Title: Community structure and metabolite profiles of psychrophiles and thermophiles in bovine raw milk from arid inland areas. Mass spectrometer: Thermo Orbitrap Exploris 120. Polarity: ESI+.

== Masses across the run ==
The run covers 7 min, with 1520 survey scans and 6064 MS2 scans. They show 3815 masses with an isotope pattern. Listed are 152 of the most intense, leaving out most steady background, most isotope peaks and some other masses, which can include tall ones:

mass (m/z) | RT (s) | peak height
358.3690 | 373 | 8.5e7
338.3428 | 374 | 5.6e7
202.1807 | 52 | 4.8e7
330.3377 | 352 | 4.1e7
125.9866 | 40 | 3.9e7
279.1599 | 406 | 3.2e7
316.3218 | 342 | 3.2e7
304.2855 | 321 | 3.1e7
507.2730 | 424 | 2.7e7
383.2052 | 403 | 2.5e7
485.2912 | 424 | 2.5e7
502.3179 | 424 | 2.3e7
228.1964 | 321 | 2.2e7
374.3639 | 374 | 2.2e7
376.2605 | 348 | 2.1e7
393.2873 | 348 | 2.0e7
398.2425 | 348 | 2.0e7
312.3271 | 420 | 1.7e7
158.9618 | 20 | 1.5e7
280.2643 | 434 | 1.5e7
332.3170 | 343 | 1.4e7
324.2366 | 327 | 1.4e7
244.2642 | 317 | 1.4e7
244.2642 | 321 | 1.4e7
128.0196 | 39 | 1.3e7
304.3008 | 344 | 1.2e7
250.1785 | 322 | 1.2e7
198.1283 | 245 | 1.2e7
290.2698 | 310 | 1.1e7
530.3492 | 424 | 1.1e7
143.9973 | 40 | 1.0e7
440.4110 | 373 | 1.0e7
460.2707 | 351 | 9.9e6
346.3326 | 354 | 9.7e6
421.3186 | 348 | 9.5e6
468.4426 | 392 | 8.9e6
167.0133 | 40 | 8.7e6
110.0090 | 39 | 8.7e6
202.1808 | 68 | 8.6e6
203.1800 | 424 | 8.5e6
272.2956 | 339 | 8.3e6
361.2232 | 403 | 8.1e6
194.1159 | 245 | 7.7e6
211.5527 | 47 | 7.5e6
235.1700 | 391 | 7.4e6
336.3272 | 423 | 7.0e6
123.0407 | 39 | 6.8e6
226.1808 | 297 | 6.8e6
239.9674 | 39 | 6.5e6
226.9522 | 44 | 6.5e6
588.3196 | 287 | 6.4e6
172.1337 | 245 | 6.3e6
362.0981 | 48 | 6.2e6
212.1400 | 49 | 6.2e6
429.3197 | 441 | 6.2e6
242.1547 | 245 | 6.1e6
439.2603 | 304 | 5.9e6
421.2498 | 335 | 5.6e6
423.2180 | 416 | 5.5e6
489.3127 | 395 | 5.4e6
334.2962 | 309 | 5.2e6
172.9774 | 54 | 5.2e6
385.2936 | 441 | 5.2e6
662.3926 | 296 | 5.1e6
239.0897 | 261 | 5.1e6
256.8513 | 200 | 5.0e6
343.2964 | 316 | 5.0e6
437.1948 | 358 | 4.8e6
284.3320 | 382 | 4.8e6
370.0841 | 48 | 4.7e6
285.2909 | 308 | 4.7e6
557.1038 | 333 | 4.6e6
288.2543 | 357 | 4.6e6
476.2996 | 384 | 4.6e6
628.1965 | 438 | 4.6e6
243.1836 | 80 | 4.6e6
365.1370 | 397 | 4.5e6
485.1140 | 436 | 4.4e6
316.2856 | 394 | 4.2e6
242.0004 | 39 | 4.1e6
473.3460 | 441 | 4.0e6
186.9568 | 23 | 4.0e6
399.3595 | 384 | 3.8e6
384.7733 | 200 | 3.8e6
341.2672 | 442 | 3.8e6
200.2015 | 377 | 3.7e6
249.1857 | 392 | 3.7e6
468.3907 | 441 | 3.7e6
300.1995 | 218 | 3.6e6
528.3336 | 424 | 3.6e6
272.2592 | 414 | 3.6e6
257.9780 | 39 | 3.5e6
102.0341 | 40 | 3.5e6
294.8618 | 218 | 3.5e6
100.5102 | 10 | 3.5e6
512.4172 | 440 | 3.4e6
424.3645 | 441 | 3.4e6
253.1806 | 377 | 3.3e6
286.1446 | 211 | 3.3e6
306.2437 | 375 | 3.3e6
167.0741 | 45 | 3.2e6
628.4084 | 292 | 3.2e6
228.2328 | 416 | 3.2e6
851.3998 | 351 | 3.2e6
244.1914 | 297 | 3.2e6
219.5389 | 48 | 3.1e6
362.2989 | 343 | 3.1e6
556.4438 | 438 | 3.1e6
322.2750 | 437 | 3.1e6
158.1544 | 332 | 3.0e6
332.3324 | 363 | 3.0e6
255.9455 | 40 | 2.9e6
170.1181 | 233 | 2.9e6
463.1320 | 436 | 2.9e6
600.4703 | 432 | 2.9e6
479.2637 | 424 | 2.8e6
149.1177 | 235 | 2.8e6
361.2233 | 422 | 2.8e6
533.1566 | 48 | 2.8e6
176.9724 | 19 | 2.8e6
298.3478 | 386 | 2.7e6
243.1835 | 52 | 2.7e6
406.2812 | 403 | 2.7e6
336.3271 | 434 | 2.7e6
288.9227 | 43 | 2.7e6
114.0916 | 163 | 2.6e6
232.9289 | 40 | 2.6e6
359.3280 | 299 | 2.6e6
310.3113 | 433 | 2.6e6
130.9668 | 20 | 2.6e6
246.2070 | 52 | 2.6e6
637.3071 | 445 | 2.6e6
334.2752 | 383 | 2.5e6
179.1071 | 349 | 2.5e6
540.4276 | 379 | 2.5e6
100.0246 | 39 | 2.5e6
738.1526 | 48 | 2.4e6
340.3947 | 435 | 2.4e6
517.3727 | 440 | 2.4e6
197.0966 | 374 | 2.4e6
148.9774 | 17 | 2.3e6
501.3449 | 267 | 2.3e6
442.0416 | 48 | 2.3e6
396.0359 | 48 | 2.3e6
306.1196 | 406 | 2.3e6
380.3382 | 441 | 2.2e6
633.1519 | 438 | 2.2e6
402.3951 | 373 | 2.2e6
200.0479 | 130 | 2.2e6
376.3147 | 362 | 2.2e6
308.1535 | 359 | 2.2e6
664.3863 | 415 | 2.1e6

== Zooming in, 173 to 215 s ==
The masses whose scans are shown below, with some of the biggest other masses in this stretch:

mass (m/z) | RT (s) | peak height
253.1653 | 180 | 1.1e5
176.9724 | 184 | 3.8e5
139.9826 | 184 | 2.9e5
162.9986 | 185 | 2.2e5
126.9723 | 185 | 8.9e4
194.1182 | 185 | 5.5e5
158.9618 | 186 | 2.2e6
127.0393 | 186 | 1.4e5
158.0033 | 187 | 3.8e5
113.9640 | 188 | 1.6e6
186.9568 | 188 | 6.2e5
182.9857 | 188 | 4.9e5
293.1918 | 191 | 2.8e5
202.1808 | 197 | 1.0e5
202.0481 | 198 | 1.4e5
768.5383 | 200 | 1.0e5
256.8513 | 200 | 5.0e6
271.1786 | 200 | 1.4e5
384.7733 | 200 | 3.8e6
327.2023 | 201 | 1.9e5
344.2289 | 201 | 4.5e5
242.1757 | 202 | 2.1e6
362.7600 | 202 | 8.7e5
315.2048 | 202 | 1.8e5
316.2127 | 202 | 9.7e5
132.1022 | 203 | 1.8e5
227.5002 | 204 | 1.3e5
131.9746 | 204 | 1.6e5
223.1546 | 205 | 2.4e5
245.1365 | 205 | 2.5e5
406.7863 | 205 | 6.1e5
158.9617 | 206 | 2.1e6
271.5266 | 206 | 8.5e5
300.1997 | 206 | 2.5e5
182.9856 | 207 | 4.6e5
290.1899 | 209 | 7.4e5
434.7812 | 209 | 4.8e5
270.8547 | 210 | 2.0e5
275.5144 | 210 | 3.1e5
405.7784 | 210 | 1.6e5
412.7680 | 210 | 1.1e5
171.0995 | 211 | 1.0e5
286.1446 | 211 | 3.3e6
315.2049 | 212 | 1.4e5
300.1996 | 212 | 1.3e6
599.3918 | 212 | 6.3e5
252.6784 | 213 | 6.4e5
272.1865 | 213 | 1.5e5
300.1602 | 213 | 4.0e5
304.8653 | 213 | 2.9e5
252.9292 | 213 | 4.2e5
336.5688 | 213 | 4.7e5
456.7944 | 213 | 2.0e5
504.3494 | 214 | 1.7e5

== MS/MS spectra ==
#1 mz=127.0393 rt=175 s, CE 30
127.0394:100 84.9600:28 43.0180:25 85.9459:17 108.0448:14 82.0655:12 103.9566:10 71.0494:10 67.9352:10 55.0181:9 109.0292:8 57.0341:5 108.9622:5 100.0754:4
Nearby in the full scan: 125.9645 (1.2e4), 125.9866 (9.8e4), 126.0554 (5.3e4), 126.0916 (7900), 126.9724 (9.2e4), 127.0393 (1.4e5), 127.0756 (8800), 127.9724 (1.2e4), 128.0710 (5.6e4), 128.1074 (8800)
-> The ion is C6H7O3+.

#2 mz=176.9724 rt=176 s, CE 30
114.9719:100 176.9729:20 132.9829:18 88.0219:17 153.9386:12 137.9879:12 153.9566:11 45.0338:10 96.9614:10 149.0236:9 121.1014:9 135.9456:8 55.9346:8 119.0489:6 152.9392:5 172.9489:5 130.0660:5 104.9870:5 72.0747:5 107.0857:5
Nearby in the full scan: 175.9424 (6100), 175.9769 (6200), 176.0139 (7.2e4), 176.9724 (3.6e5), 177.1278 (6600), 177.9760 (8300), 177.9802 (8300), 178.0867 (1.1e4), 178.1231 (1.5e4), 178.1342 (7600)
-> Reads as inorganic or metal-containing ion.

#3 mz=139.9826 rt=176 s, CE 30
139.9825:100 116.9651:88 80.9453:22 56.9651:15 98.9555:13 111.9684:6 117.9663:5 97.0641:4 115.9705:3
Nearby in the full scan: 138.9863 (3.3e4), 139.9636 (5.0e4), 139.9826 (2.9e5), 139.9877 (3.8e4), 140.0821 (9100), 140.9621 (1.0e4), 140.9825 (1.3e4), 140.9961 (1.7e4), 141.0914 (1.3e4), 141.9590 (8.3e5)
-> Reads as inorganic or metal-containing ion.

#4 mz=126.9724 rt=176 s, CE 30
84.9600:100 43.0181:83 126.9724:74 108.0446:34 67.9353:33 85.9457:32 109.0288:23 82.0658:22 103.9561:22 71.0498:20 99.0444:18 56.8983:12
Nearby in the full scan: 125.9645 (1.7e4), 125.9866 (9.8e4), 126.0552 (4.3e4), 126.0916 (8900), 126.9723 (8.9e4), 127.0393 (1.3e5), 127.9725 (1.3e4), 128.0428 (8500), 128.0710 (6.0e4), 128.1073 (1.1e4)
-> Reads as inorganic or metal-containing ion. The spectrum may be mixed.

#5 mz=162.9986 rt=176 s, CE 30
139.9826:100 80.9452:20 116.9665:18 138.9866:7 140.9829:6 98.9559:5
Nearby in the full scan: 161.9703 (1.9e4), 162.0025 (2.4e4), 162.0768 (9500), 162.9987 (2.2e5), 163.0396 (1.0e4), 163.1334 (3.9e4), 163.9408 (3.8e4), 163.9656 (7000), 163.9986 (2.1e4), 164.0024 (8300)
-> Reads as inorganic or metal-containing ion.

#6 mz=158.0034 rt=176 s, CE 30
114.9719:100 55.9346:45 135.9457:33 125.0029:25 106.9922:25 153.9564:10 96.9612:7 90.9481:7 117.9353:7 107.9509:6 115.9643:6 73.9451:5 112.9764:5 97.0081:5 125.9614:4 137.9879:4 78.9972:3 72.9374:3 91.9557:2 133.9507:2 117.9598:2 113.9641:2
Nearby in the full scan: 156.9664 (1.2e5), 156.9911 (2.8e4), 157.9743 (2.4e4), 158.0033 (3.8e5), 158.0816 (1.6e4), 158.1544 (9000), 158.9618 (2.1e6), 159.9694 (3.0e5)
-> Reads as inorganic or metal-containing ion.

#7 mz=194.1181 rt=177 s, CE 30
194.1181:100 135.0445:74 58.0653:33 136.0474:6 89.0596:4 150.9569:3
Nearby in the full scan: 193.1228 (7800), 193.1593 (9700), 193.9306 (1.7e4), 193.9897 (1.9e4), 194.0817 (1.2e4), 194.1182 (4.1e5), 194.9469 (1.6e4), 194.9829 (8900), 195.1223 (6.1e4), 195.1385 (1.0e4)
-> Likely formula C11H15NO2 ([M+H]+, ion C11H16NO2+).
Structure candidates for C11H15NO2 [M+H]+, most likely first:
  28% 1,3-Benzodioxolylbutanamine, CCC(N)Cc1ccc2c(c1)OCO2
  72% not listed
Peaks:
  194.1181 precursor
  135.0445 C8H7O2+ (loss of C3H9N)
  58.0653 C3H8N+ (loss of C8H8O2)

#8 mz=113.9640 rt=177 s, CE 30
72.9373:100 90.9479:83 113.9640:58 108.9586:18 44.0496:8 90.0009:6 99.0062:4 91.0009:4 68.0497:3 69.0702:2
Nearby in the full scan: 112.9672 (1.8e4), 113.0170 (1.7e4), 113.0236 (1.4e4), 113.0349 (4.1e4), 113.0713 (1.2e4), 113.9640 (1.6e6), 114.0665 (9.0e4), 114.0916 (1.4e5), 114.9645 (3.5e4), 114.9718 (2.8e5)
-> Probably not a sample metabolite as such: iron adduct ion, FeC2H4NO+.

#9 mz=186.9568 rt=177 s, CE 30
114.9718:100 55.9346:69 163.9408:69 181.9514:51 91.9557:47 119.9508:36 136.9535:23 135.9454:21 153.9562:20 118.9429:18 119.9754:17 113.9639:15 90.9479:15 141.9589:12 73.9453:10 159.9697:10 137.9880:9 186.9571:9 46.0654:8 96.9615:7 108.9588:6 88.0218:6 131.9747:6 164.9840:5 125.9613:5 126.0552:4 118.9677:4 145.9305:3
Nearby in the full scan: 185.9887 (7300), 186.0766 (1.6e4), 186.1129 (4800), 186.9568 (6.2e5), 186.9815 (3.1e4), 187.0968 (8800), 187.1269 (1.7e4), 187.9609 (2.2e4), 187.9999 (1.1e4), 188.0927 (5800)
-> Reads as inorganic or metal-containing ion.

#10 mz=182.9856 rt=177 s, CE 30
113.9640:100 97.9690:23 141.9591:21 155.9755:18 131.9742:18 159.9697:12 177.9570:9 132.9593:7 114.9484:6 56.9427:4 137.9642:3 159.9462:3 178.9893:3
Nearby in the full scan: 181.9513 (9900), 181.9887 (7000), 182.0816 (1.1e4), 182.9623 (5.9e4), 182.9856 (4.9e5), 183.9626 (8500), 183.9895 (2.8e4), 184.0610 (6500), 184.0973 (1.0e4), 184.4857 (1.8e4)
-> Reads as inorganic or metal-containing ion.

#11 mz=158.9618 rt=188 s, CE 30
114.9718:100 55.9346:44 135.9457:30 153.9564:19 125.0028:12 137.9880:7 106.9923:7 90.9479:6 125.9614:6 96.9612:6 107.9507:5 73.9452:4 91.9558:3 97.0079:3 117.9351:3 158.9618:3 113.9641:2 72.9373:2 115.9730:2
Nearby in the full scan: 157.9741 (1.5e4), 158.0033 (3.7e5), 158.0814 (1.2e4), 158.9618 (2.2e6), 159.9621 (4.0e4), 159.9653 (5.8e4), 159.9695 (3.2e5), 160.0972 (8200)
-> Reads as salt cluster ion.

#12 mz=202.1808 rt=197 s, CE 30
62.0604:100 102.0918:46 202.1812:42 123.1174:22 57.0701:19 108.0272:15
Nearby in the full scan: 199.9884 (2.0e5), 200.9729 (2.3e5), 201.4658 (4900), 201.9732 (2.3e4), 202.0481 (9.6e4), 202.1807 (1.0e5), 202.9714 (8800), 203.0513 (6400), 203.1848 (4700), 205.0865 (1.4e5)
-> The ion is C11H24NO2+.
Structure candidates for C11H23NO2 [M+H]+, most likely first:
  40% 4-Hydroxy-1-(2-hydroxyethyl)-2,2,6,6-tetramethylpiperidine, CC1(C)CC(O)CC(C)(C)N1CCO
  60% not listed
Peaks:
  202.1812 precursor
  123.1174 C9H15+
  102.0918 C5H12NO+ (loss of C6H12O)
  62.0604 C2H8NO+ (loss of C9H16O)
  57.0701 C4H9+ (loss of C7H15NO2)

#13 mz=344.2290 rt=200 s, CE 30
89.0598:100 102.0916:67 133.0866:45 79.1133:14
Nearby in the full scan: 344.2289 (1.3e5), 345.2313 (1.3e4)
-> The ion is C14H34NO8+.
Peaks:
  133.0866 C6H13O3+
  89.0598 C4H9O2+

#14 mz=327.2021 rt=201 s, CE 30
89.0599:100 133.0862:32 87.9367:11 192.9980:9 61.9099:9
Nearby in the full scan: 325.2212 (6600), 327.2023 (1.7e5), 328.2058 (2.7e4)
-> C14H30O8, seen as [M+H]+; assigned to heptaethylene glycol, OCCOCCOCCOCCOCCOCCOCCO.
Structure candidates for C14H30O8 [M+H]+, most likely first:
  96% heptaethylene glycol, OCCOCCOCCOCCOCCOCCOCCO
  4% not listed
Peaks:
  133.0862 C6H13O3+ (loss of C8H18O5)
  89.0599 C4H9O2+

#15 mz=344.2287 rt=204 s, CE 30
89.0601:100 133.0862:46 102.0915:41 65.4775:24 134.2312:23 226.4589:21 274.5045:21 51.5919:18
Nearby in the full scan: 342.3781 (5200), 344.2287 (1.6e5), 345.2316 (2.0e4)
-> Elutes with scan 14, and together they fit one molecule, C14H30O8, as [M+H]+ there and [M+NH4]+ here. So this ion is probably C14H34NO8+.
Peaks:
  133.0862 C6H13O3+
  89.0601 C4H9O2+

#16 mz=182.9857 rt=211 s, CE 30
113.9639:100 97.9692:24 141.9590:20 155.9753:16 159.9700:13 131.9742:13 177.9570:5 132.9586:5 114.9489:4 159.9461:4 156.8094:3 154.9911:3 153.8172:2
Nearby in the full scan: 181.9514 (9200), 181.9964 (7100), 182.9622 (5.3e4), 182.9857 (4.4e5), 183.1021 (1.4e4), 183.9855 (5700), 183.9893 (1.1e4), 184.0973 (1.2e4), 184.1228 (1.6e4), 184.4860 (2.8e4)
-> Reads as inorganic or metal-containing ion.

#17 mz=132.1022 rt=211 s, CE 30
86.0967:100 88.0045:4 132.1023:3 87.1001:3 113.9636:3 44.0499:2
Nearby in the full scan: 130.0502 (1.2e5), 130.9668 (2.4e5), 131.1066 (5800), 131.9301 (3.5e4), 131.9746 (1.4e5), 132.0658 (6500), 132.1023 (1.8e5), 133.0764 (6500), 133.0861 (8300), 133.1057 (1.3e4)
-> [M+H]+ of C6H13NO2; a weak lead is Leucine, CC(C)CC(N)C(=O)O or something close to it.
Peaks:
  132.1023 precursor
  86.0967 C5H12N+ (loss of CH2O2)

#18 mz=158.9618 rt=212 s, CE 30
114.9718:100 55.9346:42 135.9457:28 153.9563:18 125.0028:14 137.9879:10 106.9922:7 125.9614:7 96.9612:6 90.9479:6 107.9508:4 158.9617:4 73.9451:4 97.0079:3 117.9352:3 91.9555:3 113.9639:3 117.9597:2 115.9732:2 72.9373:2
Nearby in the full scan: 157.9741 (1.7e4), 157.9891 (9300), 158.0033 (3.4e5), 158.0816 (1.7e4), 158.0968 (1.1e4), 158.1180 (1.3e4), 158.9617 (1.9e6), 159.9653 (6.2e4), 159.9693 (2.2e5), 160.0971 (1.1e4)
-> Reads as salt cluster ion.

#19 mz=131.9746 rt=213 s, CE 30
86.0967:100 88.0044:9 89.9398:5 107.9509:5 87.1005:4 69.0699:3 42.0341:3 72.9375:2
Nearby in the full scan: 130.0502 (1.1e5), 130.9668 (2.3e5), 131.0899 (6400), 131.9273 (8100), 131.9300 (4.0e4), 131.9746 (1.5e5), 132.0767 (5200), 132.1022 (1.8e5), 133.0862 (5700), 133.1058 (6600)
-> Probably not a sample metabolite as such: iron adduct ion, FeC2H6NO2+. This scan alone may not settle the call. The spectrum may be mixed.

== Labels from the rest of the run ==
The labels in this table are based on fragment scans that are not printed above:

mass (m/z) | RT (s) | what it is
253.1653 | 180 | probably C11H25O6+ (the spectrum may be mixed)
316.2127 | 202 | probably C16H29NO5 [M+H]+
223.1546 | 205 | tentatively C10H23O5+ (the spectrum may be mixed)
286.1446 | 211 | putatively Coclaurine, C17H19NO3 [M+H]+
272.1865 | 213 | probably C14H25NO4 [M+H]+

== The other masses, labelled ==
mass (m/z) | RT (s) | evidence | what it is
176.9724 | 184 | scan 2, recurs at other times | probably an inorganic or metal-containing ion (perhaps background, or a peak's tail)
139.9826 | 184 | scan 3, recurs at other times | probably an inorganic or metal-containing ion (perhaps background, or a peak's tail)
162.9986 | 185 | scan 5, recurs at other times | probably an inorganic or metal-containing ion (perhaps background, or a peak's tail)
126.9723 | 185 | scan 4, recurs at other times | probably an inorganic or metal-containing ion (perhaps background, or a peak's tail)
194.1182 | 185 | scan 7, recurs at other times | probably C11H15NO2 [M+H]+ (perhaps background, or a peak's tail)
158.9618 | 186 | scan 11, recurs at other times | probably a salt cluster ion (perhaps background, or a peak's tail)
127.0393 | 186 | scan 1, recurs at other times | probably C6H7O3+ (perhaps background, or a peak's tail)
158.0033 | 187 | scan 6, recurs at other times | probably an inorganic or metal-containing ion (perhaps background, or a peak's tail)
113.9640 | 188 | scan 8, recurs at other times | probably an iron adduct ion (perhaps background, or a peak's tail)
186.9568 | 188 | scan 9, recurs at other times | probably an inorganic or metal-containing ion (perhaps background, or a peak's tail)
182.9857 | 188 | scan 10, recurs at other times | probably an inorganic or metal-containing ion (perhaps background, or a peak's tail)
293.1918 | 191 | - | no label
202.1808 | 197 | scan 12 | C11H24NO2+
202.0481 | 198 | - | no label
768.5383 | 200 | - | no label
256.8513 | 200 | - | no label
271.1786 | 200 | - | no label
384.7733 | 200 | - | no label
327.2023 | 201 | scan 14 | heptaethylene glycol, C14H30O8 [M+H]+, usually a lab contaminant
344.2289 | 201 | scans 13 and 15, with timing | probably [M+NH4]+ of the molecule that gives 327.2023 (heptaethylene glycol), usually a lab contaminant
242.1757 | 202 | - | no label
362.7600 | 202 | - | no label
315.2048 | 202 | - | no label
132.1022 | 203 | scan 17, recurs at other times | tentatively Leucine or an isomer, C6H13NO2 [M+H]+ (perhaps background, or a peak's tail)
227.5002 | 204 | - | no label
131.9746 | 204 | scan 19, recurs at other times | probably an iron adduct ion (perhaps background, or a peak's tail)
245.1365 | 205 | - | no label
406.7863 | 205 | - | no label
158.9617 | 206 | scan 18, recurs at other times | probably a salt cluster ion (perhaps background, or a peak's tail)
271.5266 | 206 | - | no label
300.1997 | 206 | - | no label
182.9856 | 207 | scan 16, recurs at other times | probably an inorganic or metal-containing ion (perhaps background, or a peak's tail)
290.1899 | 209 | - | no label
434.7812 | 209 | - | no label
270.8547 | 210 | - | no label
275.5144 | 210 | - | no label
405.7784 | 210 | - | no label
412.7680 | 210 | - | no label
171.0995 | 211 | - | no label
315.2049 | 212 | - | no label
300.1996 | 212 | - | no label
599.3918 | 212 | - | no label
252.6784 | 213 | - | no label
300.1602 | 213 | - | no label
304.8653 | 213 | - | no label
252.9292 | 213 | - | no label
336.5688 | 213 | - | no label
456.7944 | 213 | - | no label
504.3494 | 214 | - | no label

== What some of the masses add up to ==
- At 201 s, 2 masses probably come from one molecule, heptaethylene glycol (C14H30O8), usually a lab contaminant: 327.2023 [M+H]+ and 344.2289 [M+NH4]+.